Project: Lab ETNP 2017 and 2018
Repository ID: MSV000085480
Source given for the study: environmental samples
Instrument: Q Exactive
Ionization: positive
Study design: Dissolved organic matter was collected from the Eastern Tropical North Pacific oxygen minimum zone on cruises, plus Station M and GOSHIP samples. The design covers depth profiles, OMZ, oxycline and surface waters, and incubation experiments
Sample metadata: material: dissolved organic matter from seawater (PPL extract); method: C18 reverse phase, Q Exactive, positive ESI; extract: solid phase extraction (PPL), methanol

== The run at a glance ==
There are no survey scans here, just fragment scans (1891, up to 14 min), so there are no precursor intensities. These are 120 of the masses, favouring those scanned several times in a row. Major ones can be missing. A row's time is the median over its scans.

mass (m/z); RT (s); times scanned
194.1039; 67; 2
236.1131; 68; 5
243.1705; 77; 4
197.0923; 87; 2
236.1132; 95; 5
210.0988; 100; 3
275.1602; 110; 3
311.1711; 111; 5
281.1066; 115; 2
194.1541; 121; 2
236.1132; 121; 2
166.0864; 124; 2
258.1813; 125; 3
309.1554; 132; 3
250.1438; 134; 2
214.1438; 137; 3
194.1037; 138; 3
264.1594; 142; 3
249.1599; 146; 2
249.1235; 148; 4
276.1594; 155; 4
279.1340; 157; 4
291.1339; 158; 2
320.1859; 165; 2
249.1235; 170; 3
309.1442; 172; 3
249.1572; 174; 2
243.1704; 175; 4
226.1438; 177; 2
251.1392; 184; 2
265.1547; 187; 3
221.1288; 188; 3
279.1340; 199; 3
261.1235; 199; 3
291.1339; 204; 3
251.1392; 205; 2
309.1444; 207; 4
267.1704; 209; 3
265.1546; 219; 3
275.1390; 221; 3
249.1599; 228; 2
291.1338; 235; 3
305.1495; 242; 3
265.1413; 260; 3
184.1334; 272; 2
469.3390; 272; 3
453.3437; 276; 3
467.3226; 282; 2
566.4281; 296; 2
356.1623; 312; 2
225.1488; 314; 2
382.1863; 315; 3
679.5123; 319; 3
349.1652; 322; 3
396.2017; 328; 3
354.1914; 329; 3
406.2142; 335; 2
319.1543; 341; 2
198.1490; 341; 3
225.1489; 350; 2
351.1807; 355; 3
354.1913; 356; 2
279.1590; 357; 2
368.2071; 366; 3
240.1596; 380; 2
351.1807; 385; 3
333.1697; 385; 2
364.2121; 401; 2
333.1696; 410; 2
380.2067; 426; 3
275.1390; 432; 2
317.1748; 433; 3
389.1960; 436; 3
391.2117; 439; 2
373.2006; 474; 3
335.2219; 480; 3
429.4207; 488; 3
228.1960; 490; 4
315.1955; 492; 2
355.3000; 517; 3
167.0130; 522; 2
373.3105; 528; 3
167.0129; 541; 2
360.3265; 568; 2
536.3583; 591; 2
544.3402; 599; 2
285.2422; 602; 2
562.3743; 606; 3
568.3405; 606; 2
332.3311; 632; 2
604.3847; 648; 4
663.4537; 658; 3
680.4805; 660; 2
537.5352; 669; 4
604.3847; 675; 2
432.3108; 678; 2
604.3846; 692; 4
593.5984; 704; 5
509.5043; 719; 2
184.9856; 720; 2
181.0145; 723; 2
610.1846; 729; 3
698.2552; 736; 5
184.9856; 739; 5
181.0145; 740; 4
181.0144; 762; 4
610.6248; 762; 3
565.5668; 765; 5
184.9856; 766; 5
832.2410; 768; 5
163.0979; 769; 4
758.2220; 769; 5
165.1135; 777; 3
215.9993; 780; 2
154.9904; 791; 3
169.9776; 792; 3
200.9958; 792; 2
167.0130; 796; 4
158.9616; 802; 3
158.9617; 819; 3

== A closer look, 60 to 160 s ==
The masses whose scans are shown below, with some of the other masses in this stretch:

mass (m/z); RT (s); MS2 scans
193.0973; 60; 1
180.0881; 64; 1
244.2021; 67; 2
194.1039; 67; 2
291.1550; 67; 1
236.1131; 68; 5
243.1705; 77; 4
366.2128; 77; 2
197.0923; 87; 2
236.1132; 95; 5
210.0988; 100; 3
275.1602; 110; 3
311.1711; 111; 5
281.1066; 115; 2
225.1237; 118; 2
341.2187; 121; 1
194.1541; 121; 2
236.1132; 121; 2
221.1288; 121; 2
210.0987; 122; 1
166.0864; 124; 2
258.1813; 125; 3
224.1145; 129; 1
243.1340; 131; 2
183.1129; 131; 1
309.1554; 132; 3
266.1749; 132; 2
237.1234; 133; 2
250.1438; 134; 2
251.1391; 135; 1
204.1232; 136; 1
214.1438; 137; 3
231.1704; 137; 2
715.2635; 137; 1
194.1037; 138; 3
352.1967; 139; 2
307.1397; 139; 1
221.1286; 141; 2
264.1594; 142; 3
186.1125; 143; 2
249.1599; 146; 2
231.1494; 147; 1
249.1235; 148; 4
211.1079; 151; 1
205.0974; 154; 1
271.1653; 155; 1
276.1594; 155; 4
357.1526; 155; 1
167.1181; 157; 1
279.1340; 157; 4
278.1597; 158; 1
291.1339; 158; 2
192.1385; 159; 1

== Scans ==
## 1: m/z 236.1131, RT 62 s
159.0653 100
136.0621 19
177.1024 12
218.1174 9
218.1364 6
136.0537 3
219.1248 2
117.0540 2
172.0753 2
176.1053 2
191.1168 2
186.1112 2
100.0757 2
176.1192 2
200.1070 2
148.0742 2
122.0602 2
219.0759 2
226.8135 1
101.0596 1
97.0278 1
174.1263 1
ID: [M+NH4]+ of C9H14O6, probably triacetin, CC(=O)OCC(COC(C)=O)OC(C)=O. (p = 0.75).
Annotated peaks: 159.0653 C7H11O4+ loss of C2H7NO2
Chance of each structure for C9H14O6 [M+NH4]+: triacetin, CC(=O)OCC(COC(C)=O)OC(C)=O (75%); not listed (25%)

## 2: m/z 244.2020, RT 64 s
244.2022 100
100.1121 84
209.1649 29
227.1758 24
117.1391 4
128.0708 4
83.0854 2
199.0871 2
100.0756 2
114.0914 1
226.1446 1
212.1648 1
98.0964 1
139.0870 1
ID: [M+H]+ of C12H25N3O2; best candidate, uncertain: N'-(6-aminohexyl)hexanediamide, NCCCCCCNC(=O)CCCCC(N)=O. (p = 0.52).
Annotated peaks: 244.2022 precursor; 227.1758 C12H23N2O2+ loss of NH3; 209.1649 C12H21N2O+ loss of H2O + NH3; 128.0708 C6H10NO2+; 117.1391 C6H17N2+; 100.1121 C6H14N+
Chance of each structure for C12H25N3O2 [M+H]+: N'-(6-aminohexyl)hexanediamide, NCCCCCCNC(=O)CCCCC(N)=O (52%); not listed (48%)

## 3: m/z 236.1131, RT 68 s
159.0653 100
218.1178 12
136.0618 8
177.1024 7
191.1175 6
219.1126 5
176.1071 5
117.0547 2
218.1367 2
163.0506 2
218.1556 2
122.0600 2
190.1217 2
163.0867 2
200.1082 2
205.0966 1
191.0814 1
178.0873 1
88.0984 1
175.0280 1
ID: [M+NH4]+ of C9H14O6, probably triacetin, CC(=O)OCC(COC(C)=O)OC(C)=O. (p = 0.79).
Annotated peaks: 159.0653 C7H11O4+ loss of C2H7NO2
Chance of each structure for C9H14O6 [M+NH4]+: triacetin, CC(=O)OCC(COC(C)=O)OC(C)=O (79%); 1,1-diacetyloxypropan-2-yl acetate, CC(=O)OC(C)C(OC(C)=O)OC(C)=O (4%); not listed (17%)

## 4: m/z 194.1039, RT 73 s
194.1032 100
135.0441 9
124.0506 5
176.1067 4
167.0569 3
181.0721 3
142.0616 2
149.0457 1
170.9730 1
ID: Ion C8H12N5O+, likely [M+H]+ of C8H11N5O; structure open.

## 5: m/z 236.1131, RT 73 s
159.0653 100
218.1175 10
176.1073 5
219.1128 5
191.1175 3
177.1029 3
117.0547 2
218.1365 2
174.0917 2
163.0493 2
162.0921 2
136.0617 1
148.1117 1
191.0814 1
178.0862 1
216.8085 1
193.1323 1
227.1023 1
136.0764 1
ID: [M+NH4]+ of C9H14O6, probably triacetin, CC(=O)OCC(COC(C)=O)OC(C)=O. (p = 0.79). Class: Glycerolipids.
Annotated peaks: 159.0653 C7H11O4+ loss of C2H7NO2
Chance of each structure for C9H14O6 [M+NH4]+: triacetin, CC(=O)OCC(COC(C)=O)OC(C)=O (79%); not listed (21%)

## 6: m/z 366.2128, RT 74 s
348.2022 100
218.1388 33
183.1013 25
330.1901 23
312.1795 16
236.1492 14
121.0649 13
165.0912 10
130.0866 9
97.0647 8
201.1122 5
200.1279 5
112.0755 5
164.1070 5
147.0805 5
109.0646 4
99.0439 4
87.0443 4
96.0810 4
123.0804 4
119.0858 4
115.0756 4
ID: Ion C16H32NO8+, likely [M+H]+ of C16H31NO8; structure open. (p = 0.98).
Annotated peaks: 348.2022 C16H30NO7+ loss of H2O; 330.1901 C16H28NO6+ loss of 2 H2O; 312.1795 C16H26NO5+ loss of 3 H2O; 236.1492 C10H22NO5+; 218.1388 C10H20NO4+; 201.1122 C10H17O4+; 200.1279 C10H18NO3+; 183.1013 C10H15O3+; 165.0912 C10H13O2+; 164.1070 C10H14NO+; 147.0805 C10H11O+; 130.0866 C6H12NO2+; 121.0649 C8H9O+; 112.0755 C6H10NO+; 109.0646 C7H9O+; 99.0439 C5H7O2+; 97.0647 C6H9O+; 87.0443 C4H7O2+

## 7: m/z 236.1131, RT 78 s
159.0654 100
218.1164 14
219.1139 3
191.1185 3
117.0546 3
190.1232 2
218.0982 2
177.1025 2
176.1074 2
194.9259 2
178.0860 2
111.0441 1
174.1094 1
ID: [M+NH4]+ of C9H14O6, probably triacetin, CC(=O)OCC(COC(C)=O)OC(C)=O. (p = 0.80).
Annotated peaks: 159.0654 C7H11O4+ loss of C2H7NO2
Chance of each structure for C9H14O6 [M+NH4]+: triacetin, CC(=O)OCC(COC(C)=O)OC(C)=O (80%); 1,1-diacetyloxypropan-2-yl acetate, CC(=O)OC(C)C(OC(C)=O)OC(C)=O (4%); not listed (16%)

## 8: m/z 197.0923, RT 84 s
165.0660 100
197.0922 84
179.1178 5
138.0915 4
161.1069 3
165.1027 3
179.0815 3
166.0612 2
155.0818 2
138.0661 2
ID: Composition C9H13N2O3+; not identified further. (p = 0.98).
Annotated peaks: 197.0922 precursor; 165.0660 C8H9N2O2+ loss of CH4O; 138.0915 C8H12NO+ loss of CHNO2

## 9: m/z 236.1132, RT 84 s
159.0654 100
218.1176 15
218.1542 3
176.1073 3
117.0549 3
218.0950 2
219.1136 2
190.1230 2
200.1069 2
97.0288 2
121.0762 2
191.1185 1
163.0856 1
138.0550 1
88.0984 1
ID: [M+NH4]+ of C9H14O6, probably triacetin, CC(=O)OCC(COC(C)=O)OC(C)=O. (p = 0.81).
Annotated peaks: 159.0654 C7H11O4+ loss of C2H7NO2
Chance of each structure for C9H14O6 [M+NH4]+: triacetin, CC(=O)OCC(COC(C)=O)OC(C)=O (81%); 1,1-diacetyloxypropan-2-yl acetate, CC(=O)OC(C)C(OC(C)=O)OC(C)=O (4%); not listed (15%)

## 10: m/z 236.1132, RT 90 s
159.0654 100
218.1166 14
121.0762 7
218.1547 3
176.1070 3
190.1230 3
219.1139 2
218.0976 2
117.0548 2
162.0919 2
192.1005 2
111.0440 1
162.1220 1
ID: [M+NH4]+ of C9H14O6, probably triacetin, CC(=O)OCC(COC(C)=O)OC(C)=O. (p = 0.81).
Annotated peaks: 159.0654 C7H11O4+ loss of C2H7NO2
Chance of each structure for C9H14O6 [M+NH4]+: triacetin, CC(=O)OCC(COC(C)=O)OC(C)=O (81%); 1,1-diacetyloxypropan-2-yl acetate, CC(=O)OC(C)C(OC(C)=O)OC(C)=O (4%); not listed (15%)

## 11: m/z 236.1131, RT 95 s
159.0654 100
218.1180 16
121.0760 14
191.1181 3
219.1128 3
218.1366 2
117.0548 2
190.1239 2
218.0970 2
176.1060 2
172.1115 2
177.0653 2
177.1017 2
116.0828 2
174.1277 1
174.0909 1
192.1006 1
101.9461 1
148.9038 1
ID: [M+NH4]+ of C9H14O6, probably triacetin, CC(=O)OCC(COC(C)=O)OC(C)=O. (p = 0.79).
Annotated peaks: 159.0654 C7H11O4+ loss of C2H7NO2
Chance of each structure for C9H14O6 [M+NH4]+: triacetin, CC(=O)OCC(COC(C)=O)OC(C)=O (79%); 1,1-diacetyloxypropan-2-yl acetate, CC(=O)OC(C)C(OC(C)=O)OC(C)=O (4%); not listed (17%)

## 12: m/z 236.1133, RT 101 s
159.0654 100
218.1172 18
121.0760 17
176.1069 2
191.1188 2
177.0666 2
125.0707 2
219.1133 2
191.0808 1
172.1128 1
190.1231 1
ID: [M+NH4]+ of C9H14O6, probably triacetin, CC(=O)OCC(COC(C)=O)OC(C)=O. A better scan would help confirm this. (p = 0.76).
Annotated peaks: 159.0654 C7H11O4+ loss of C2H7NO2
Chance of each structure for C9H14O6 [M+NH4]+: triacetin, CC(=O)OCC(COC(C)=O)OC(C)=O (76%); 1,1-diacetyloxypropan-2-yl acetate, CC(=O)OC(C)C(OC(C)=O)OC(C)=O (4%); not listed (20%)

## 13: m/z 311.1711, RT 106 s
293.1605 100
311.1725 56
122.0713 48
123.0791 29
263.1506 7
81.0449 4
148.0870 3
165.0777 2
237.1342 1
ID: Neutral losses: H2O to 293.1605. Candidate ion formulas, none certain: C14H23N4O4+ 0.77. Top candidate: [M+H]+ of C14H22N4O4. Under C14H23N4O4+: fragment formulas: 293.1605 C14H21N4O3+, 263.1506 C13H19N4O2+, 122.0713 C6H8N3+.

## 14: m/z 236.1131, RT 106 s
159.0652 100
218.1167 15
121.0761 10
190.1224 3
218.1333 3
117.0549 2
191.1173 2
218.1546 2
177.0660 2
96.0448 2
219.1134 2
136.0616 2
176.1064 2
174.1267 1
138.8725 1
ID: [M+NH4]+ of C9H14O6, probably triacetin, CC(=O)OCC(COC(C)=O)OC(C)=O. (p = 0.80).
Annotated peaks: 159.0652 C7H11O4+ loss of C2H7NO2
Chance of each structure for C9H14O6 [M+NH4]+: triacetin, CC(=O)OCC(COC(C)=O)OC(C)=O (80%); 1,1-diacetyloxypropan-2-yl acetate, CC(=O)OC(C)C(OC(C)=O)OC(C)=O (4%); not listed (16%)

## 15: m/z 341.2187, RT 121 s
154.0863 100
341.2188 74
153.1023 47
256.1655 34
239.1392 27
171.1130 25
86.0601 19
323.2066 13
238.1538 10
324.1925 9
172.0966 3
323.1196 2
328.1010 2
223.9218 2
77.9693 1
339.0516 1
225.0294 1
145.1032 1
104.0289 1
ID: Composition C16H29N4O4+; not identified further. (p = 0.99).
Annotated peaks: 341.2188 precursor; 324.1925 C16H26N3O4+ loss of NH3; 256.1655 C12H22N3O3+ loss of C4H7NO; 239.1392 C12H19N2O3+; 171.1130 C8H15N2O2+; 154.0863 C8H12NO2+; 153.1023 C8H13N2O+; 86.0601 C4H8NO+

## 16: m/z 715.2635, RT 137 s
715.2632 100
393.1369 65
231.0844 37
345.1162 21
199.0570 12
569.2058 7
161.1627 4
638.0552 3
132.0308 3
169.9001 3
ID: Ion C27H48NaO20+, likely [M+Na]+ of C27H48O20; structure open. (p = 0.97). Class: Organooxygen compounds.
Annotated peaks: 715.2632 precursor; 569.2058 C21H38NaO16+; 393.1369 C14H26NaO11+; 345.1162 C13H22NaO9+; 231.0844 C8H16NaO6+; 199.0570 C7H12NaO5+

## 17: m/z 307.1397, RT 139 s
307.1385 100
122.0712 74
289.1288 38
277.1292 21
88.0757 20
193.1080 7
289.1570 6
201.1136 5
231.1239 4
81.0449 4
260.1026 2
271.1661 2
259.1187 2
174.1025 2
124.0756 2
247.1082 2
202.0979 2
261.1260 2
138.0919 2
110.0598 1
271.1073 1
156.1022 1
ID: Neutral losses: H2O to 289.1288, CH2O to 277.1292. Candidate ion formulas, none certain: C14H19N4O4+ 0.88. Top candidate: [M+H]+ of C14H18N4O4. Under C14H19N4O4+: assigned ions: 289.1288 C14H17N4O3+, 277.1292 C13H17N4O3+, 231.1239 C12H15N4O+, 201.1136 C11H13N4+, 193.1080 C9H13N4O+, 122.0712 C6H8N3+, 88.0757 C4H10NO+, 81.0449 C4H5N2+.

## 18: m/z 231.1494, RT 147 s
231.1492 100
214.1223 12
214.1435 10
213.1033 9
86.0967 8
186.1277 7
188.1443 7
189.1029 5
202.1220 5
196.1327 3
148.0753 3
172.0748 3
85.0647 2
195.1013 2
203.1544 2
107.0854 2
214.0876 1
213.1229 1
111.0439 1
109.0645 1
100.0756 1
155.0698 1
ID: Composition C14H19N2O+; not identified further. (p = 0.97).
Annotated peaks: 231.1492 precursor; 214.1223 C14H16NO+ loss of NH3; 203.1544 C13H19N2+ loss of CO; 202.1220 C13H16NO+ loss of CH3N; 189.1029 C11H13N2O+ loss of C3H6; 188.1443 C13H18N+ loss of HNCO; 186.1277 C13H16N+ loss of CH3NO; 172.0748 C11H10NO+ loss of C3H9N; 148.0753 C9H10NO+ loss of C5H9N; 109.0645 C7H9O+; 107.0854 C8H11+; 100.0756 C5H10NO+; 86.0967 C5H12N+; 85.0647 C5H9O+

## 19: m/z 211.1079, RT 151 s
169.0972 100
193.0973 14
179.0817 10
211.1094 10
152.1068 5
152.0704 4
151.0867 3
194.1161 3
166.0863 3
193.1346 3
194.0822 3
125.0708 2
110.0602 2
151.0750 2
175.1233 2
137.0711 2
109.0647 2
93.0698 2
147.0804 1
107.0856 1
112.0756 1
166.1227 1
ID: Composition C10H15N2O3+; not identified further. (p = 1.00).
Annotated peaks: 211.1094 precursor; 193.0973 C10H13N2O2+ loss of H2O; 179.0817 C9H11N2O2+ loss of CH4O; 169.0972 C8H13N2O2+ loss of C2H2O; 152.1068 C9H14NO+ loss of CHNO2; 152.0704 C8H10NO2+ loss of C2H5NO

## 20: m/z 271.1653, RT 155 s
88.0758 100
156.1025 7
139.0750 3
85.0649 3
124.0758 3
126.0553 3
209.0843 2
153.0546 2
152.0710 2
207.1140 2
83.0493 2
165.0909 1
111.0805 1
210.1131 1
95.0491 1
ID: Ion formula probably C13H23N2O4+. (p = 0.55).
Annotated peaks: 156.1025 C8H14NO2+; 88.0758 C4H10NO+

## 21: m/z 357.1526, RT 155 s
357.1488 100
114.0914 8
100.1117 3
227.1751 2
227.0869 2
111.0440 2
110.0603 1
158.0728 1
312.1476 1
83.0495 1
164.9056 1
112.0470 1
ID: Small ions: 114.0914 C6H12NO+, 111.0440 C6H7O2+, 110.0603 C6H8NO+, 100.1117 C6H14N+, 83.0495 C5H7O+.

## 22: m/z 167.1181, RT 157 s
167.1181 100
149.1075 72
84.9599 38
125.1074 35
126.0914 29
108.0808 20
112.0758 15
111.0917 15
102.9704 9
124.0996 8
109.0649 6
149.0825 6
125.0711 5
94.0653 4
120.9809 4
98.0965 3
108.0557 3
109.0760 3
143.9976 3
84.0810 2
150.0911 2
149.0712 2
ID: Composition C9H15N2O+; not identified further. (p = 0.95).
Annotated peaks: 167.1181 precursor; 149.1075 C9H13N2+ loss of H2O; 126.0914 C7H12NO+ loss of C2H3N; 125.1074 C7H13N2+ loss of C2H2O; 125.0711 C6H9N2O+ loss of C3H6; 112.0758 C6H10NO+ loss of C3H5N; 111.0917 C6H11N2+ loss of C3H4O; 109.0760 C6H9N2+ loss of C3H6O; 109.0649 C7H9O+ loss of C2H6N2; 108.0808 C7H10N+ loss of C2H5NO; 98.0965 C6H12N+ loss of C3H3NO; 94.0653 C6H8N+ loss of C3H7NO

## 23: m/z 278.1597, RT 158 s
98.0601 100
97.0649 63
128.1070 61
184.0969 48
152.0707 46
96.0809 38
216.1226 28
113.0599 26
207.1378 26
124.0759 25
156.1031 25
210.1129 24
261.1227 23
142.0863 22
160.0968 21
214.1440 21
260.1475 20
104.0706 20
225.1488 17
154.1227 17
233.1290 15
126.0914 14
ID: Ion C12H24NO6+, likely [M+H]+ of C12H23NO6; structure open. (p = 0.82).
Annotated peaks: 216.1226 C10H18NO4+ loss of C2H6O2; 214.1440 C11H20NO3+ loss of CH2O2 + H2O; 210.1129 C11H16NO3+; 184.0969 C9H14NO3+; 160.0968 C7H14NO3+; 154.1227 C9H16NO+; 152.0707 C8H10NO2+; 142.0863 C7H12NO2+; 128.1070 C7H14NO+; 126.0914 C7H12NO+; 124.0759 C7H10NO+; 113.0599 C6H9O2+; 104.0706 C4H10NO2+; 98.0601 C5H8NO+; 97.0649 C6H9O+; 96.0809 C6H10N+

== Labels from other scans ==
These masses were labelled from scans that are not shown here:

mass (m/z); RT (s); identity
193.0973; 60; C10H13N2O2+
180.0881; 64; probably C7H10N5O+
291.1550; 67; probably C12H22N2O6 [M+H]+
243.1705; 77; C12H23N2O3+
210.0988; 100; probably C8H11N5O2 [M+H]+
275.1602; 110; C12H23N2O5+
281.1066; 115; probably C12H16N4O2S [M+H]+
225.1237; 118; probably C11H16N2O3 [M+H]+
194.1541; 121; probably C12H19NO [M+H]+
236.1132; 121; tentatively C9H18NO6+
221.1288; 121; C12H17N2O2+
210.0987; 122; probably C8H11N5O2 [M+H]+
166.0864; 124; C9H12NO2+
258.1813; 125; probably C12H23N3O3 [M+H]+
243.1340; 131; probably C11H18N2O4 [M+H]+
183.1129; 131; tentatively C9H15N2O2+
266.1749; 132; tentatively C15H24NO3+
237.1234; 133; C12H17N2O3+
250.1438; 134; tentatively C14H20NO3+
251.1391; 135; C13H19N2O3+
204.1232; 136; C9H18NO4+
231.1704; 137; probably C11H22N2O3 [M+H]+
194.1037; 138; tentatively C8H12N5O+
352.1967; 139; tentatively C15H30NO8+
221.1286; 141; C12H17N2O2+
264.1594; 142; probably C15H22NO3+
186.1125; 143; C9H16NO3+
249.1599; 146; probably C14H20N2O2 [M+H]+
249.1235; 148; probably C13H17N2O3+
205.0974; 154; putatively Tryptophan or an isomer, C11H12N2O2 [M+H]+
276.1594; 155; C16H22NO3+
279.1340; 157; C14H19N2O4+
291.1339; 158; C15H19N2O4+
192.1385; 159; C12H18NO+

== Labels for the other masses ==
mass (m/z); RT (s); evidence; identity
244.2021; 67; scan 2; tentatively N'-(6-aminohexyl)hexanediamide, C12H25N3O2 [M+H]+, usually a lab contaminant
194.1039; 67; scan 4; probably C8H11N5O [M+H]+
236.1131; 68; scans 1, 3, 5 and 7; likely triacetin, C9H14O6 [M+NH4]+
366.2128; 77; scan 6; probably C16H31NO8 [M+H]+
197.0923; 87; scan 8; C9H13N2O3+
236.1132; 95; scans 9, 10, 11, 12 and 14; likely triacetin, C9H14O6 [M+NH4]+
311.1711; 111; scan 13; unknown
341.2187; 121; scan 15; C16H29N4O4+
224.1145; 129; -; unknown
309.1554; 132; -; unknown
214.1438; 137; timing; probably [M+H-NH3]+ of the molecule that gives 231.1704 (C11H22N2O3)
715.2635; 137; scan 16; probably C27H48O20 [M+Na]+
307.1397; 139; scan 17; unknown
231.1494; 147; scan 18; C14H19N2O+
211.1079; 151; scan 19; C10H15N2O3+
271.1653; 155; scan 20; tentatively C13H23N2O4+
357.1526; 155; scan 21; unknown
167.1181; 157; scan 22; C9H15N2O+
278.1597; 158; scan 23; probably C12H23NO6 [M+H]+

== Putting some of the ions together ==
- At 137 s, 2 masses probably come from one molecule, C11H22N2O3: 231.1704 [M+H]+ and 214.1438 [M+H-NH3]+.